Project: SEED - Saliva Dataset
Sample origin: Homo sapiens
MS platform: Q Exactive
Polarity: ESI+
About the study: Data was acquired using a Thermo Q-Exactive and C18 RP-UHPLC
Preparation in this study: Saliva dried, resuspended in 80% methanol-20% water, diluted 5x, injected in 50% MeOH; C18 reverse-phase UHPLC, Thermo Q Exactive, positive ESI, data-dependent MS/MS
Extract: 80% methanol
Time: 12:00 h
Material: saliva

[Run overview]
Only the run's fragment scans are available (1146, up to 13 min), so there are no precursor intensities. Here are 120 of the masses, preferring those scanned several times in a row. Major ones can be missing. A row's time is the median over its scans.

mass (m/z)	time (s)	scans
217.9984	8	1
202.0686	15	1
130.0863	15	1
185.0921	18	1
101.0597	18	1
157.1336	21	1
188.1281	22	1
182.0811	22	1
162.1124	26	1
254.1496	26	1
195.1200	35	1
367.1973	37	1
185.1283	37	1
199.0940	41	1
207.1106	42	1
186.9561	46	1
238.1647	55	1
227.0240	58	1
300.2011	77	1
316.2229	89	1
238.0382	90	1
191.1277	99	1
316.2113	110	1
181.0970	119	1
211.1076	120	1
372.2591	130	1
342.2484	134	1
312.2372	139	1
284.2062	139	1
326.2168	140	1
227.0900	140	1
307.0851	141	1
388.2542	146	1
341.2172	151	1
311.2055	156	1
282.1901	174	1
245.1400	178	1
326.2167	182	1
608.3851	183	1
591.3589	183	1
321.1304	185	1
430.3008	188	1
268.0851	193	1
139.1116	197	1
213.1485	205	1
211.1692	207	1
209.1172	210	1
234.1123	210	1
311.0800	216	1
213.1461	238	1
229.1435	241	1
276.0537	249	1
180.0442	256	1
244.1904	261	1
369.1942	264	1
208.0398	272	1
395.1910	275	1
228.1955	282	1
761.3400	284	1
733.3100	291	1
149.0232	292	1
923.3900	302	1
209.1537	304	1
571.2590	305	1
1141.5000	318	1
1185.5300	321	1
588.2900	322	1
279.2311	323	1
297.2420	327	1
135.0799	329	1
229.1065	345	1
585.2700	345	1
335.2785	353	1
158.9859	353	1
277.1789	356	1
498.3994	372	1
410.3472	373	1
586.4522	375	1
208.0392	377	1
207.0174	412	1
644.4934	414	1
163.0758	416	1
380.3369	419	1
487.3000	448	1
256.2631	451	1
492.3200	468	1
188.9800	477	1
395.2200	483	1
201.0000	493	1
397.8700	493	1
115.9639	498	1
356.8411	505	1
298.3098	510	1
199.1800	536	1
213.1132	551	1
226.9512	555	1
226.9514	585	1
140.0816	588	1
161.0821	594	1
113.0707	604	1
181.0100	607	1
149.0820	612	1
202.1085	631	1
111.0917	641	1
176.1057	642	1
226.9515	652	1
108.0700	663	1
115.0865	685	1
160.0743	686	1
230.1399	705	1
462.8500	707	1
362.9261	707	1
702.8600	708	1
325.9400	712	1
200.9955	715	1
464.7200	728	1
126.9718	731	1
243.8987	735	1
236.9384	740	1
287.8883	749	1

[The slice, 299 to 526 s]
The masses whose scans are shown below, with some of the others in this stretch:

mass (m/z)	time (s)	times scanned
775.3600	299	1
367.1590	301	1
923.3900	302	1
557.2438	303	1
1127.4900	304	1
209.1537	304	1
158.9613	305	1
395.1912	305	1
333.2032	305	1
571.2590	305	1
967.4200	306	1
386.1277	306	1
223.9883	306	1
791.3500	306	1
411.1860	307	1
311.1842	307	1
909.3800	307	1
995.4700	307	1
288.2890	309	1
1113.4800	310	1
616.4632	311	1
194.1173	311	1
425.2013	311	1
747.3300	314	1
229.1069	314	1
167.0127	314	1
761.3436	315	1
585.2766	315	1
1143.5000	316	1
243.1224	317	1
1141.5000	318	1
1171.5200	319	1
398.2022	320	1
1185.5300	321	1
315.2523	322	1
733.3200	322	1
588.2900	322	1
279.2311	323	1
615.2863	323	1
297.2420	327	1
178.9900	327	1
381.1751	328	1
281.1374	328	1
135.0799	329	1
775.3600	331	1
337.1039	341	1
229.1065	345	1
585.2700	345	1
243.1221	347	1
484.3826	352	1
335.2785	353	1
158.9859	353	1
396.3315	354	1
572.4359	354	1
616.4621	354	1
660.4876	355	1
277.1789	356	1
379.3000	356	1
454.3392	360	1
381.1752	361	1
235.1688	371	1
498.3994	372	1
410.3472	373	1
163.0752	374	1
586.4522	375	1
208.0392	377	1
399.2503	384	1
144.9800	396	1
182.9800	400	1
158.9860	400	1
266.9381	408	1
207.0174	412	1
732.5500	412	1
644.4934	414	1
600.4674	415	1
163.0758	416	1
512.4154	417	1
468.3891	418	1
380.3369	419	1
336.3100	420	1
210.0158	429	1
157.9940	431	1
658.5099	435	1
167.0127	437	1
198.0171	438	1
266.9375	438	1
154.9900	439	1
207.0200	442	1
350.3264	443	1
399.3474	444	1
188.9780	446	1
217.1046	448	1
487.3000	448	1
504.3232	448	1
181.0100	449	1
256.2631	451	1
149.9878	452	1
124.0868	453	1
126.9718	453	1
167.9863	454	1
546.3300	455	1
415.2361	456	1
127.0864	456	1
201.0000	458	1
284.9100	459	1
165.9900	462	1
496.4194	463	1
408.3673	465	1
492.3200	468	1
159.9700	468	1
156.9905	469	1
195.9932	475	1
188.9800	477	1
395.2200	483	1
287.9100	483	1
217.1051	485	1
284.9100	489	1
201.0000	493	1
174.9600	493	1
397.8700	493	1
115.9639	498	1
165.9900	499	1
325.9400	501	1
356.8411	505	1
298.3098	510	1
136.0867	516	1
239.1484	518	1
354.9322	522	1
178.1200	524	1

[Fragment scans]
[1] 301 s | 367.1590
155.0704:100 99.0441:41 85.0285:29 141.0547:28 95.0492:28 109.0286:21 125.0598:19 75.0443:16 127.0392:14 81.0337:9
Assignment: Tentative composition C15H27O10+.
Peaks:
  75.0443 C3H7O2+
  81.0337 C5H5O+
  85.0285 C4H5O2+
  95.0492 C6H7O+
  99.0441 C5H7O2+
  109.0286 C6H5O2+
  125.0598 C7H9O2+
  127.0392 C6H7O3+
  141.0547 C7H9O3+
  155.0704 C8H11O3+

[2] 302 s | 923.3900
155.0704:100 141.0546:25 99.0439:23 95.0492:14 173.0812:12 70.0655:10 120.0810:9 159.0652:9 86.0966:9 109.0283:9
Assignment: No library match. Formula: undetermined. By mass alone: 159.0652 C7H11O4+, 155.0704 C8H11O3+, 141.0546 C7H9O3+, 120.0810 C8H10N+, 109.0283 C6H5O2+, 99.0439 C5H7O2+, 95.0492 C6H7O+, 86.0966 C5H12N+, 70.0655 C4H8N+.

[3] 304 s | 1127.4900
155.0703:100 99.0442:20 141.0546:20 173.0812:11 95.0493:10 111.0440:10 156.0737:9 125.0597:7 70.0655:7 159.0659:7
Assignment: [M+H]+ of C54H78O25; a weak lead is Demethyl chromomycin A4, COC(C(=O)C(O)C(C)O)C1Cc2cc3cc(OC4CC(OC5CC(O)C(OC)C(C)O5)C(OC(C)=O)C(C)O4)c(C)c(O)c3c(O)c2C(=O)C1OC1CC(OC2CC(OC3CC(C)(O)C(O)C(C)O3)C(O)C(C)O2)C(O)CO1 or something close to it.
Peaks:
  95.0493 C6H7O+
  99.0442 C5H7O2+
  111.0440 C6H7O2+
  125.0597 C7H9O2+
  141.0546 C7H9O3+
  155.0703 C8H11O3+
  159.0659 C7H11O4+
  173.0812 C8H13O4+

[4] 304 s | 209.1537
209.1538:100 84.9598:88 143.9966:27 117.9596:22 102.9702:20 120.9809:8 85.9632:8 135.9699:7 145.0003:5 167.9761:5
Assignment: Tentative composition C13H21O2+. A better scan would help confirm this. Much of the strong signal is not assigned to this ion.

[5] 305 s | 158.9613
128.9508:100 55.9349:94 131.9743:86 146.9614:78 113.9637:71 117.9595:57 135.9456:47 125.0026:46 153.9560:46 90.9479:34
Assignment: Likely inorganic or metal-containing ion.

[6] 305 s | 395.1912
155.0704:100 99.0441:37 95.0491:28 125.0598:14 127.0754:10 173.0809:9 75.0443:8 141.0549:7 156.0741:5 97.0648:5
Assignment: Likely formula C17H30O10 ([M+H]+, ion C17H31O10+).
Peaks:
  75.0443 C3H7O2+
  95.0491 C6H7O+
  97.0648 C6H9O+
  99.0441 C5H7O2+
  125.0598 C7H9O2+
  127.0754 C7H11O2+
  141.0549 C7H9O3+
  155.0704 C8H11O3+
  173.0809 C8H13O4+
Possible structures for C17H30O10 [M+H]+ (probability):
  COCC1OC(OC2C3COC(O3)C(OC)C2OC)C(OC)C(OC)C1O (in silico) 0.10
  COCC1OC(OC2C3COC(O3)C(O)C2OC)C(OC)C(OC)C1OC (in silico) 0.03
  COCC1OC(OC2C=C(OC)C(O)OC2CO)C(OC)C(OC)C1OC 0.03
  COCC1OC(OC2C3COC(O3)C(OC)C2OC)C(O)C(OC)C1OC (in silico) 0.03
  something else 0.81

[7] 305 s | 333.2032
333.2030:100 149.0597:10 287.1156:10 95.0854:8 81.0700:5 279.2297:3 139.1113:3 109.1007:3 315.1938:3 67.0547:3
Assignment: Tentatively the lipid FA 17:3;O2 methyl ester (C18H30O4, [M+Na]+).
Peaks:
  67.0547 C5H7+
  81.0700 C6H9+
  95.0854 C7H11+
  109.1007 C8H13+
  139.1113 C9H15O+ loss of C9H15NaO3
  149.0597 C9H9O2+
  315.1938 C18H28NaO3+ loss of H2O
  333.2030 C18H30NaO4+ (precursor)

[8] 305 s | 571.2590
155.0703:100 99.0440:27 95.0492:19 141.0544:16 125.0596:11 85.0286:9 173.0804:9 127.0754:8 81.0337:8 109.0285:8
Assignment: Tentative composition C24H43O15+.
Peaks:
  81.0337 C5H5O+
  85.0286 C4H5O2+
  95.0492 C6H7O+
  99.0440 C5H7O2+
  109.0285 C6H5O2+
  125.0596 C7H9O2+
  127.0754 C7H11O2+
  141.0544 C7H9O3+
  155.0703 C8H11O3+
  173.0804 C8H13O4+

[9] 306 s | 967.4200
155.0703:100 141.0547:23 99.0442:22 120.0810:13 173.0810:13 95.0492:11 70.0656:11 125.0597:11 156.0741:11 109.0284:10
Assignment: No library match. Formula: undetermined. By mass alone: 173.0810 C8H13O4+, 155.0703 C8H11O3+, 141.0547 C7H9O3+, 125.0597 C7H9O2+, 120.0810 C8H10N+, 109.0284 C6H5O2+, 99.0442 C5H7O2+, 95.0492 C6H7O+, 70.0656 C4H8N+.

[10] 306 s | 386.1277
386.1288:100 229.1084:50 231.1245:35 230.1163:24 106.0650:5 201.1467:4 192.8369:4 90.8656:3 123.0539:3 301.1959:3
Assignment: Likely formula C18H19N5O3S ([M+H]+, ion C18H20N5O3S+).
Peaks:
  106.0650 C7H8N+
  229.1084 C12H13N4O+ loss of C6H7NO2S
  230.1163 C12H14N4O+•
  231.1245 C12H15N4O+ loss of C6H5NO2S
  386.1288 C18H20N5O3S+ (precursor)
Possible structures for C18H19N5O3S [M+H]+ (probability):
  Nc1ccc(S(=O)(=O)Nc2nc3ccccc3nc2N2CCOCC2)cc1 0.30
  something else 0.70

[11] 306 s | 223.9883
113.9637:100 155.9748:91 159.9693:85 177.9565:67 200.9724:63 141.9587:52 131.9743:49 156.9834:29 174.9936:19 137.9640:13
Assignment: Likely inorganic or metal-containing ion.

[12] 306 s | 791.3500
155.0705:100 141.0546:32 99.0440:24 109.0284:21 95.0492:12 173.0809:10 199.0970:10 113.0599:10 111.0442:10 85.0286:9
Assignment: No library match. Formula: undetermined. By mass alone: 173.0809 C8H13O4+, 155.0705 C8H11O3+, 141.0546 C7H9O3+, 113.0599 C6H9O2+, 111.0442 C6H7O2+, 109.0284 C6H5O2+, 99.0440 C5H7O2+, 95.0492 C6H7O+, 85.0286 C4H5O2+.

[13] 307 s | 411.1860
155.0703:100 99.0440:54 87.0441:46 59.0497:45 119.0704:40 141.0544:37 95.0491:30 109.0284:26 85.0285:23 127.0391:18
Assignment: Tentative composition C17H31O11+.
Peaks:
  59.0497 C3H7O+
  85.0285 C4H5O2+
  87.0441 C4H7O2+
  95.0491 C6H7O+
  99.0440 C5H7O2+
  109.0284 C6H5O2+
  119.0704 C5H11O3+
  127.0391 C6H7O3+
  141.0544 C7H9O3+
  155.0703 C8H11O3+

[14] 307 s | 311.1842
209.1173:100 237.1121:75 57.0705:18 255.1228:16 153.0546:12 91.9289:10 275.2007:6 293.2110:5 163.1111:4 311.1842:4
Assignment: Likely formula C17H26O5 ([M+H]+, ion C17H27O5+).
Peaks:
  57.0705 C4H9+
  153.0546 C8H9O3+ loss of C9H18O2
  163.1111 C11H15O+ loss of C6H12O4
  209.1173 C12H17O3+ loss of C5H10O2
  237.1121 C13H17O4+ loss of C4H10O
  255.1228 C13H19O5+ loss of C4H8
  311.1842 C17H27O5+ (precursor)

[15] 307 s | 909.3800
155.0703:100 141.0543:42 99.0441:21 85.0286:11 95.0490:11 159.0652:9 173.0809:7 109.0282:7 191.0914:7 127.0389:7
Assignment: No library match. Formula: undetermined. By mass alone: 173.0809 C8H13O4+, 159.0652 C7H11O4+, 155.0703 C8H11O3+, 141.0543 C7H9O3+, 127.0389 C6H7O3+, 109.0282 C6H5O2+, 99.0441 C5H7O2+, 95.0490 C6H7O+, 85.0286 C4H5O2+.

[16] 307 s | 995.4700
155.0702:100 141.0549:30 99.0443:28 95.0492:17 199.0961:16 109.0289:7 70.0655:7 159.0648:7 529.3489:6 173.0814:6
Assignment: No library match. Formula: undetermined. By mass alone: 155.0702 C8H11O3+, 141.0549 C7H9O3+, 109.0289 C6H5O2+, 99.0443 C5H7O2+, 95.0492 C6H7O+, 70.0655 C4H8N+.

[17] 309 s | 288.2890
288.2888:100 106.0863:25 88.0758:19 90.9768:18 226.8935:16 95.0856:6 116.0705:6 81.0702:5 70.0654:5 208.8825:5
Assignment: Composition C17H38NO2+; not identified further. A better scan would help confirm this.
Peaks:
  81.0702 C6H9+
  95.0856 C7H11+
  288.2888 C17H38NO2+ (precursor)

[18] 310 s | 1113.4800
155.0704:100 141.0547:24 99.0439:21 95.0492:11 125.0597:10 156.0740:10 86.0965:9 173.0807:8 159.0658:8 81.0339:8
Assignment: Tentative composition C46H81O30+. This ion alone may not settle the call.
Peaks:
  81.0339 C5H5O+
  95.0492 C6H7O+
  99.0439 C5H7O2+
  125.0597 C7H9O2+
  141.0547 C7H9O3+
  155.0704 C8H11O3+
  159.0658 C7H11O4+
  173.0807 C8H13O4+

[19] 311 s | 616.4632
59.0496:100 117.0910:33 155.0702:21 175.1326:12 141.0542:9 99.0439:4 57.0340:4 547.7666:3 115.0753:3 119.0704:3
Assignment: Likely PPG (10), CC(O)COC(C)COC(C)COC(C)COC(C)COC(C)COC(C)COC(C)COC(C)COC(C)CO (C30H62O11, [M+NH4]+).
Peaks:
  59.0496 C3H7O+
  99.0439 C5H7O2+
  117.0910 C6H13O2+
  141.0542 C7H9O3+
  155.0702 C8H11O3+
  175.1326 C9H19O3+
Possible structures for C30H62O11 [M+NH4]+ (probability):
  PPG (10), CC(O)COC(C)COC(C)COC(C)COC(C)COC(C)COC(C)COC(C)COC(C)COC(C)CO 0.78
  CC(O)COC(C)COC(C)COC(C)COC(C)COCC(C)OCC(C)OCC(C)OCC(C)OCC(C)O 0.06
  something else 0.16

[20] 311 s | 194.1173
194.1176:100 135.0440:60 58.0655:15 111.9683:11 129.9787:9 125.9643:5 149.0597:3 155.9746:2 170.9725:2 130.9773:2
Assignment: Likely formula C11H16NO2 ([M]+, ion C11H16NO2+). A better scan would help confirm this.
Peaks:
  58.0655 C3H8N+ loss of C8H8O2
  135.0440 C8H7O2+ loss of C3H9N
  149.0597 C9H9O2+ loss of C2H7N
  194.1176 C11H16NO2+ (precursor)
Possible structures for C11H16NO2 [M]+ (probability):
  (4-carboxyphenyl)methyl-trimethylazanium, C[N+](C)(C)Cc1ccc(C(=O)O)cc1 0.42
  something else 0.58

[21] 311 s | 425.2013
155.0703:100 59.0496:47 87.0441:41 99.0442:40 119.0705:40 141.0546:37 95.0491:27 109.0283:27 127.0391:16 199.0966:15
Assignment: Tentative composition C18H33O11+.
Peaks:
  59.0496 C3H7O+
  87.0441 C4H7O2+
  95.0491 C6H7O+
  99.0442 C5H7O2+
  109.0283 C6H5O2+
  119.0705 C5H11O3+
  127.0391 C6H7O3+
  141.0546 C7H9O3+
  155.0703 C8H11O3+
  199.0966 C10H15O4+

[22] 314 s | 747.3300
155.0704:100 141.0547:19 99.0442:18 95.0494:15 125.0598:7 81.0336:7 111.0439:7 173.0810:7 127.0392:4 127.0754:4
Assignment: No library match. Formula candidates: C49H47O7+, score 0.43. By mass alone: 173.0810 C8H13O4+, 155.0704 C8H11O3+, 141.0547 C7H9O3+, 125.0598 C7H9O2+, 111.0439 C6H7O2+, 99.0442 C5H7O2+, 95.0494 C6H7O+, 81.0336 C5H5O+.

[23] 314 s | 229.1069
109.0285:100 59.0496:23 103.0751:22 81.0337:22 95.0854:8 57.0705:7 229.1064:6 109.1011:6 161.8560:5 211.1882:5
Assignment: Likely 5-[2-(2-methoxyethoxy)ethoxymethyl]furan-2-carbaldehyde, COCCOCCOCc1ccc(C=O)o1 (C11H16O5, [M+H]+).
Peaks:
  57.0705 C4H9+ loss of C7H8O5
  59.0496 C3H7O+ loss of C8H10O4
  81.0337 C5H5O+ loss of C6H12O4
  95.0854 C7H11+ loss of C4H6O5
  103.0751 C5H11O2+ loss of C6H6O3
  109.0285 C6H5O2+ (piece *Cc1ccc(C=O)o1)
  109.1011 C8H13+ loss of C3H4O5
  229.1064 C11H17O5+ (precursor)
Possible structures for C11H16O5 [M+H]+ (probability):
  5-[2-(2-methoxyethoxy)ethoxymethyl]furan-2-carbaldehyde, COCCOCCOCc1ccc(C=O)o1 0.75
  something else 0.25

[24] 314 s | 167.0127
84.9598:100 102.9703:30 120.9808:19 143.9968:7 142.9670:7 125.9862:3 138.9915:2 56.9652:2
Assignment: Likely inorganic or metal-containing ion.

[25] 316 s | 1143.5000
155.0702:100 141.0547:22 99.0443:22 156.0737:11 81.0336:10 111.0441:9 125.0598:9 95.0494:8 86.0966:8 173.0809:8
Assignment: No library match. Formula: undetermined. By mass alone: 173.0809 C8H13O4+, 155.0702 C8H11O3+, 141.0547 C7H9O3+, 125.0598 C7H9O2+, 111.0441 C6H7O2+, 99.0443 C5H7O2+, 95.0494 C6H7O+, 86.0966 C5H12N+, 81.0336 C5H5O+.

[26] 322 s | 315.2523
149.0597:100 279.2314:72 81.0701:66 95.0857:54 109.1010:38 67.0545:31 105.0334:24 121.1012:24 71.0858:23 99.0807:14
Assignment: Level 3: C18H34O4 | [M+H]+ | FA 18:1;O2 or isomer. The places of the oxygens and of any double bond are not determined.
Peaks:
  67.0545 C5H7+
  71.0858 C5H11+
  81.0701 C6H9+
  95.0857 C7H11+
  99.0807 C6H11O+
  105.0334 C7H5O+
  109.1010 C8H13+
  121.1012 C9H13+
  279.2314 C18H31O2+ loss of 2 H2O

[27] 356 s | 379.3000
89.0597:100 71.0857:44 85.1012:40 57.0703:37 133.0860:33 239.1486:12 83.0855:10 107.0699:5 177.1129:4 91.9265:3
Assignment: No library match. Formula: undetermined. By mass alone: 133.0860 C6H13O3+, 89.0597 C4H9O2+, 85.1012 C6H13+, 83.0855 C6H11+, 71.0857 C5H11+, 57.0703 C4H9+. Often a marker: 133.0860 (polyethylene glycol unit), 89.0597 (polyethylene glycol unit); isomers are possible.

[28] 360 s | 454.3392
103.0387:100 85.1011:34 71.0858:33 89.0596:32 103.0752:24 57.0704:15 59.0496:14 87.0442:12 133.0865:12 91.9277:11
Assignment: Likely formula C22H44O8 ([M+NH4]+, ion C22H48NO8+).
Peaks:
  57.0704 C4H9+
  59.0496 C3H7O+
  71.0858 C5H11+
  85.1011 C6H13+
  87.0442 C4H7O2+
  89.0596 C4H9O2+
  103.0387 C4H7O3+
  103.0752 C5H11O2+
  133.0865 C6H13O3+
Possible structures for C22H44O8 [M+NH4]+ (probability):
  CCCCCCCCCCOCCOCCOCCOCCOCCOCC(=O)O 0.24
  something else 0.76

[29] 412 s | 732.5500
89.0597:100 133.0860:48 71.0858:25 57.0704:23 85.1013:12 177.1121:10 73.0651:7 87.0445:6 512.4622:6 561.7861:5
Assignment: [M+NH4]+ of C36H74O13; a weak lead is CCCCCCCCCCCCOCCOCCOCCOCCOCCOCCOCCOCCOCCOCCOCCOCCO or something close to it.
Peaks:
  57.0704 C4H9+
  71.0858 C5H11+
  73.0651 C4H9O+
  85.1013 C6H13+
  87.0445 C4H7O2+
  89.0597 C4H9O2+
  133.0860 C6H13O3+
  177.1121 C8H17O4+

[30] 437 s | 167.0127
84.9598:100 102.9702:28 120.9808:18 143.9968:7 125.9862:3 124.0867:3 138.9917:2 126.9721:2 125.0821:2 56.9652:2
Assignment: Likely inorganic or metal-containing ion.

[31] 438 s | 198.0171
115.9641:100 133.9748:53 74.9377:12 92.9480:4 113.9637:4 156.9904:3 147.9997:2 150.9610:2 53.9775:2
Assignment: Likely inorganic or metal-containing ion.

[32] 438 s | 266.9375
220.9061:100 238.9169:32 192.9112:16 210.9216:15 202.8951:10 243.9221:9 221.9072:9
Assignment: Likely inorganic or metal-containing ion.

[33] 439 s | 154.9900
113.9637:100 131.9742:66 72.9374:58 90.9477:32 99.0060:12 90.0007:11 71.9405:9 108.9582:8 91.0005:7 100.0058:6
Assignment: Likely inorganic or metal-containing ion.

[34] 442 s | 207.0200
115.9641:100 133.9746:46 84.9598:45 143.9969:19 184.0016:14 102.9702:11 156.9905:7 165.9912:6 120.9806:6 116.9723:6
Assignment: Likely inorganic or metal-containing ion.

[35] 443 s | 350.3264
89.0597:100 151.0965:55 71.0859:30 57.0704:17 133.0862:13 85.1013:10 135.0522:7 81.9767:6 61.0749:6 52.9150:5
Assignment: [M+NH4]+ of C19H40O4; a weak lead is 2-[2-(2-tridecoxyethoxy)ethoxy]ethanol, CCCCCCCCCCCCCOCCOCCOCCO or something close to it.
Peaks:
  57.0704 C4H9+
  71.0859 C5H11+
  85.1013 C6H13+
  151.0965 C6H15O4+ loss of C13H29N

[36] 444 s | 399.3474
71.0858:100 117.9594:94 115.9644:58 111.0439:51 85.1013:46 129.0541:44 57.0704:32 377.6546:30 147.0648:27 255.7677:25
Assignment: Likely formula C24H46O4 ([M+H]+, ion C24H47O4+).
Peaks:
  57.0704 C4H9+
  71.0858 C5H11+
  85.1013 C6H13+
  111.0439 C6H7O2+
  129.0541 C6H9O3+
  147.0648 C6H11O4+
Possible structures for C24H46O4 [M+H]+ (probability):
  Dilauroyl peroxide, CCCCCCCCCCCC(=O)OOC(=O)CCCCCCCCCCC 0.13
  bis(3,5,5-trimethylhexyl) hexanedioate, CC(CCOC(=O)CCCCC(=O)OCCC(C)CC(C)(C)C)CC(C)(C)C 0.05
  bis(7-methyloctyl) hexanedioate, CC(C)CCCCCCOC(=O)CCCCC(=O)OCCCCCCC(C)C 0.04
  something else 0.78

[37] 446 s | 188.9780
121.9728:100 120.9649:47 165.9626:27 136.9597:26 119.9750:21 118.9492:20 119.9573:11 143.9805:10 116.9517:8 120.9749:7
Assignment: Likely inorganic or metal-containing ion.

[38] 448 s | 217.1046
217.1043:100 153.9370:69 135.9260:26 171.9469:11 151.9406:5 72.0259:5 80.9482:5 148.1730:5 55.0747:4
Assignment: Likely inorganic or metal-containing ion.

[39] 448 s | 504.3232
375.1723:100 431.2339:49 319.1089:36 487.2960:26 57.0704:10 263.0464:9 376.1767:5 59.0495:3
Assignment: Tentatively CC(C)(C)c1cc2c(c(C(C)(C)C)c1)OP(=O)(O)Oc1c(cc(C(C)(C)C)cc1C(C)(C)C)C2 (C29H43O4P, [M+NH4]+).
Peaks:
  57.0704 C4H9+
  263.0464 C13H12O4P+
  319.1089 C17H20O4P+ loss of C12H27N
  375.1723 C21H28O4P+ loss of C8H19N
  431.2339 C25H36O4P+ loss of C4H11N
  487.2960 C29H44O4P+ loss of NH3
Possible structures for C29H43O4P [M+NH4]+ (probability):
  CC(C)(C)c1cc2c(c(C(C)(C)C)c1)OP(=O)(O)Oc1c(cc(C(C)(C)C)cc1C(C)(C)C)C2 0.63
  something else 0.37

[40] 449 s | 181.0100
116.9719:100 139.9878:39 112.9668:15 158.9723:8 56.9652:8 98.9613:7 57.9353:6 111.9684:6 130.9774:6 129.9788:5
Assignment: Likely inorganic or metal-containing ion.

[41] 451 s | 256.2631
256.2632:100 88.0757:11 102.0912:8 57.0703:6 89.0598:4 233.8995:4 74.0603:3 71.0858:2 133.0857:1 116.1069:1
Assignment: Likely Palmitamide, CCCCCCCCCCCCCCCC(N)=O or a close isomer (C16H33NO, [M+H]+). Likely class: Fatty Acyls.
Peaks:
  57.0703 C4H9+ loss of C12H25NO
  71.0858 C5H11+ loss of C11H23NO
  74.0603 C3H8NO+ loss of C13H26
  88.0757 C4H10NO+ loss of C12H24
  102.0912 C5H12NO+ loss of C11H22
  116.1069 C6H14NO+ loss of C10H20
  256.2632 C16H34NO+ (precursor)

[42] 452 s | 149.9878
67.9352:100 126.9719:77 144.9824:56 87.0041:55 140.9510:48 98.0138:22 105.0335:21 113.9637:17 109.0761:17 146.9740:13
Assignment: Likely inorganic or metal-containing ion. A better scan would help confirm this.

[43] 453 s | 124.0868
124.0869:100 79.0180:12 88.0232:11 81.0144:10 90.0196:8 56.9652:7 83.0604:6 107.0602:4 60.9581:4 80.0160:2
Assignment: Composition C6H10N3+; not identified further.

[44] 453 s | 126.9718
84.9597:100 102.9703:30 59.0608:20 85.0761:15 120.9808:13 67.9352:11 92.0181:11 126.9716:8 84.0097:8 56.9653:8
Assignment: Likely inorganic or metal-containing ion.

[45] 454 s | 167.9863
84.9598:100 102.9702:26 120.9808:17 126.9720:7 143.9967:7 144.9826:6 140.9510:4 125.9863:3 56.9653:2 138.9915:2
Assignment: Likely inorganic or metal-containing ion.

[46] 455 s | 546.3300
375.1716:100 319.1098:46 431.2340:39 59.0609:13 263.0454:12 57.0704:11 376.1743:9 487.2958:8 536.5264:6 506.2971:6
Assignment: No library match. Formula: undetermined. By mass alone: 59.0609 C2H7N2+, 57.0704 C4H9+.

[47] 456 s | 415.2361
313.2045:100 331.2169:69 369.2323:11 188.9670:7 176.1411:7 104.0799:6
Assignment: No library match. Formula candidates: C18H41O6P2+, score 0.09. Precursor loses CH2O2 to 369.2323.

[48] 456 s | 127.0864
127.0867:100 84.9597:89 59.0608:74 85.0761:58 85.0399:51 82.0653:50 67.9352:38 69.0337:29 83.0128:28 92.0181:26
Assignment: Composition C6H11N2O+; not identified further.
Peaks:
  59.0608 C2H7N2+ loss of C4H4O
  69.0337 C4H5O+ loss of C2H6N2
  82.0653 C5H8N+ loss of CH3NO
  85.0399 C3H5N2O+ loss of C3H6
  85.0761 C4H9N2+ loss of C2H2O
  127.0867 C6H11N2O+ (precursor)

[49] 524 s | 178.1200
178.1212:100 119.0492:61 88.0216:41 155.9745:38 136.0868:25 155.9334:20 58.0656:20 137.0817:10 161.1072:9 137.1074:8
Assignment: Likely formula C11H15NO ([M+H]+, ion C11H16NO+).

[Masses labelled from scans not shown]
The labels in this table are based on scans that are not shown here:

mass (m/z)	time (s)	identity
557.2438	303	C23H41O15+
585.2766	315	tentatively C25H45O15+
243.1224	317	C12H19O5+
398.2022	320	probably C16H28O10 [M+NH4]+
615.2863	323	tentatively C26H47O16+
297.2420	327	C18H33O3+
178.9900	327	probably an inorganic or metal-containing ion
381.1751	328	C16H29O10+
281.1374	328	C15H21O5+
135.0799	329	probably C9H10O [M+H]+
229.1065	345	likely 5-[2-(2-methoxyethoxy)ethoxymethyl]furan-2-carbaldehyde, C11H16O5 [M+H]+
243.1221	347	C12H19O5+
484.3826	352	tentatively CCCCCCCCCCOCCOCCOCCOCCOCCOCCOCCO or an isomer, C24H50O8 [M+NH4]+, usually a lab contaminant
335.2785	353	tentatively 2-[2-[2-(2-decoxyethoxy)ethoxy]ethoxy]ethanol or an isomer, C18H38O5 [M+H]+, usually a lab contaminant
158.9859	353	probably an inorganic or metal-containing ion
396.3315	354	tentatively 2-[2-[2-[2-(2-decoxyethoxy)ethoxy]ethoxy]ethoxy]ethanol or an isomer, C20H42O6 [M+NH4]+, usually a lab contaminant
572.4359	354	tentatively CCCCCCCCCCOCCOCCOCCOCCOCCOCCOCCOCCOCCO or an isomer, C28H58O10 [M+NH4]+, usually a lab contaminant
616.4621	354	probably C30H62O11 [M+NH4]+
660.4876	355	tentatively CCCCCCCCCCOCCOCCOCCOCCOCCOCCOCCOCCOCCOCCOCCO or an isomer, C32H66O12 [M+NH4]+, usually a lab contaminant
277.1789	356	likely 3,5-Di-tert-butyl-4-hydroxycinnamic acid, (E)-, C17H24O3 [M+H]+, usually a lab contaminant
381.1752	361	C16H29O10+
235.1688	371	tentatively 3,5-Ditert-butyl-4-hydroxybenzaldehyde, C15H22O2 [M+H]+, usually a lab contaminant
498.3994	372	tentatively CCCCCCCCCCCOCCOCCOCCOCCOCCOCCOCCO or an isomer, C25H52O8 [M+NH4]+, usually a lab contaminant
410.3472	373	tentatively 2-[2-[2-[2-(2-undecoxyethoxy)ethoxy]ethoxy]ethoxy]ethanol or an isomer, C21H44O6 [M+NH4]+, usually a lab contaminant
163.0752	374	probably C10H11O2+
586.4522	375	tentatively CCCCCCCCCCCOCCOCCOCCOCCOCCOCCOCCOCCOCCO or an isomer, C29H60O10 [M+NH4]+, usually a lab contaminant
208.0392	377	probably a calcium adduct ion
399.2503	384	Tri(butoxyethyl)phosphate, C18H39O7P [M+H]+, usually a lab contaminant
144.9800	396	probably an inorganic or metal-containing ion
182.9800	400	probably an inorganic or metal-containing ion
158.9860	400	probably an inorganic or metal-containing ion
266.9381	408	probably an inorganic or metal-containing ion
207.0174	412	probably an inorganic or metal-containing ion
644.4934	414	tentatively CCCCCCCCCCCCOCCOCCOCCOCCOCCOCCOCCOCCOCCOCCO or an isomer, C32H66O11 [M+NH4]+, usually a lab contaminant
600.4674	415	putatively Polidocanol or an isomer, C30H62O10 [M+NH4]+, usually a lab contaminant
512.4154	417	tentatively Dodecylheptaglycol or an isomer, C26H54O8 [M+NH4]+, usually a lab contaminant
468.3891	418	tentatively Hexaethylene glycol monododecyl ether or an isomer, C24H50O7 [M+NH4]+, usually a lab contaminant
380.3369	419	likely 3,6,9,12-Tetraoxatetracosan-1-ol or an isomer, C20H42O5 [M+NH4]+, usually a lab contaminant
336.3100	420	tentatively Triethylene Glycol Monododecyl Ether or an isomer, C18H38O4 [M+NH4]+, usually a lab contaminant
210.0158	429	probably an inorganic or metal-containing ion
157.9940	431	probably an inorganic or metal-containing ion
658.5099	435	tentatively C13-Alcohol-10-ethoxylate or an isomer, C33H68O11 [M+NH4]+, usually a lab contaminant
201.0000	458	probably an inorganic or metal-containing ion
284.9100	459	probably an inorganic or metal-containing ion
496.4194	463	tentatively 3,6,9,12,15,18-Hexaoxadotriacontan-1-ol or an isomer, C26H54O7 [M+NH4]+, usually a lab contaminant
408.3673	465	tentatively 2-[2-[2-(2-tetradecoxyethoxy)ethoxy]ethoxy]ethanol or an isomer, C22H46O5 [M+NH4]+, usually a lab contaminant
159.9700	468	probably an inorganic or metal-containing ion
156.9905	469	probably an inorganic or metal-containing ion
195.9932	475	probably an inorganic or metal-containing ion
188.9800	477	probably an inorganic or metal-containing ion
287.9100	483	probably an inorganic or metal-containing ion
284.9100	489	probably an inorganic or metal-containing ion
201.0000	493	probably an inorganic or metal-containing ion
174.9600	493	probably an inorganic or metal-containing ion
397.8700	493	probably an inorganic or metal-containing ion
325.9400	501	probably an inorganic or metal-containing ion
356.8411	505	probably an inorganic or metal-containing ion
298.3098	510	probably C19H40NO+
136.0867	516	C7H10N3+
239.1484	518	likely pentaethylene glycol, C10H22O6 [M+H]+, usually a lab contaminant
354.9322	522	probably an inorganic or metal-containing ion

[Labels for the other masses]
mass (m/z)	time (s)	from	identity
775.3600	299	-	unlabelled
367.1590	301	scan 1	tentatively C15H27O10+
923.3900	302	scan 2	unlabelled
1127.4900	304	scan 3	tentatively Demethyl chromomycin A4 or an isomer, C54H78O25 [M+H]+
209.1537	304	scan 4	tentatively C13H21O2+ (the spectrum may be mixed)
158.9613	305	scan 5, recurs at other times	probably an inorganic or metal-containing ion (perhaps background, or a peak's tail)
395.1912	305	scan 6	probably C17H30O10 [M+H]+
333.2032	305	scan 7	tentatively FA 17:3;O2 methyl ester, C18H30O4 [M+Na]+
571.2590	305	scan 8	tentatively C24H43O15+
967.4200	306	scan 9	unlabelled
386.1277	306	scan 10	probably C18H19N5O3S [M+H]+
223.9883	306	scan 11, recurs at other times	probably an inorganic or metal-containing ion (perhaps background, or a peak's tail)
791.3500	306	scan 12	unlabelled
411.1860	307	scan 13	tentatively C17H31O11+
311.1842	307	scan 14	probably C17H26O5 [M+H]+
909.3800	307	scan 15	unlabelled
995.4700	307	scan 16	unlabelled
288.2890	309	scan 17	probably C17H38NO2+
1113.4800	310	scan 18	tentatively C46H81O30+
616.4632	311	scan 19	likely PPG (10), C30H62O11 [M+NH4]+, usually a lab contaminant
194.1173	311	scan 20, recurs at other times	probably C11H16NO2 [M]+ (perhaps background, or a peak's tail)
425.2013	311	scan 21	tentatively C18H33O11+
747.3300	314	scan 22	unlabelled
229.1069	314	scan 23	likely 5-[2-(2-methoxyethoxy)ethoxymethyl]furan-2-carbaldehyde, C11H16O5 [M+H]+
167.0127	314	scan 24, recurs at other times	probably an inorganic or metal-containing ion (perhaps background, or a peak's tail)
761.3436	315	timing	probably [2M+H]+ of the molecule that gives 398.2022 (C16H28O10)
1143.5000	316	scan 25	unlabelled
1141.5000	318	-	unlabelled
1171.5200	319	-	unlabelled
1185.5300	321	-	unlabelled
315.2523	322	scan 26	tentatively FA 18:1;O2 or an isomer, C18H34O4 [M+H]+
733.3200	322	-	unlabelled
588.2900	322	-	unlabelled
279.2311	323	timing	probably [M+H-2H2O]+ of the molecule that gives 315.2523 (tentatively FA 18:1;O2 or an isomer)
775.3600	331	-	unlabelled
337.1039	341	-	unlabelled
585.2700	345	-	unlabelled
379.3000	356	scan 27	unlabelled
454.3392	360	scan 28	probably C22H44O8 [M+NH4]+
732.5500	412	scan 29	tentatively CCCCCCCCCCCCOCCOCCOCCOCCOCCOCCOCCOCCOCCOCCOCCOCCO or an isomer, C36H74O13 [M+NH4]+, usually a lab contaminant
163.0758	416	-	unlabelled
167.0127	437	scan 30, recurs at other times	probably an inorganic or metal-containing ion (perhaps background, or a peak's tail)
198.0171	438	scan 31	probably an inorganic or metal-containing ion
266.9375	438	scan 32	probably an inorganic or metal-containing ion
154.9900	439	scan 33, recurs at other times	probably an inorganic or metal-containing ion (perhaps background, or a peak's tail)
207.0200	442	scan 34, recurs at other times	probably an inorganic or metal-containing ion (perhaps background, or a peak's tail)
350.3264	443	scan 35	tentatively 2-[2-(2-tridecoxyethoxy)ethoxy]ethanol or an isomer, C19H40O4 [M+NH4]+, usually a lab contaminant
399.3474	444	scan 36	probably C24H46O4 [M+H]+
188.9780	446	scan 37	probably an inorganic or metal-containing ion
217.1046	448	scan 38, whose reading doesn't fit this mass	unlabelled
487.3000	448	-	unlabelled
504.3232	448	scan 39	tentatively CC(C)(C)c1cc2c(c(C(C)(C)C)c1)OP(=O)(O)Oc1c(cc(C(C)(C)C)cc1C(C)(C)C)C2, C29H43O4P [M+NH4]+, usually a lab contaminant
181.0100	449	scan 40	probably an inorganic or metal-containing ion
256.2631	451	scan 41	likely Palmitamide or an isomer, C16H33NO [M+H]+, usually a lab contaminant
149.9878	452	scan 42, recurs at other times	probably an inorganic or metal-containing ion (perhaps background, or a peak's tail)
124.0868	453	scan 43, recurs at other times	probably C6H10N3+ (perhaps background, or a peak's tail)
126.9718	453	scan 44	probably an inorganic or metal-containing ion
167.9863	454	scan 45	probably an inorganic or metal-containing ion
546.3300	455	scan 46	unlabelled
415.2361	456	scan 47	unlabelled
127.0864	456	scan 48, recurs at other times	C6H11N2O+ (perhaps background, or a peak's tail)
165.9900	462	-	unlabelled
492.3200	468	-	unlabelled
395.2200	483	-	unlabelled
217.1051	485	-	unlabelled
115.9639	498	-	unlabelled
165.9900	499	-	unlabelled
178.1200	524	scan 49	probably C11H15NO [M+H]+

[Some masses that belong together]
- At 320 s, 2 masses probably come from one molecule, C16H28O10: 398.2022 [M+NH4]+ and 761.3436 [2M+H]+.
- At 322 s, 2 masses probably come from one molecule, tentatively FA 18:1;O2 or an isomer (C18H34O4): 315.2523 [M+H]+ and 279.2311 [M+H-2H2O]+.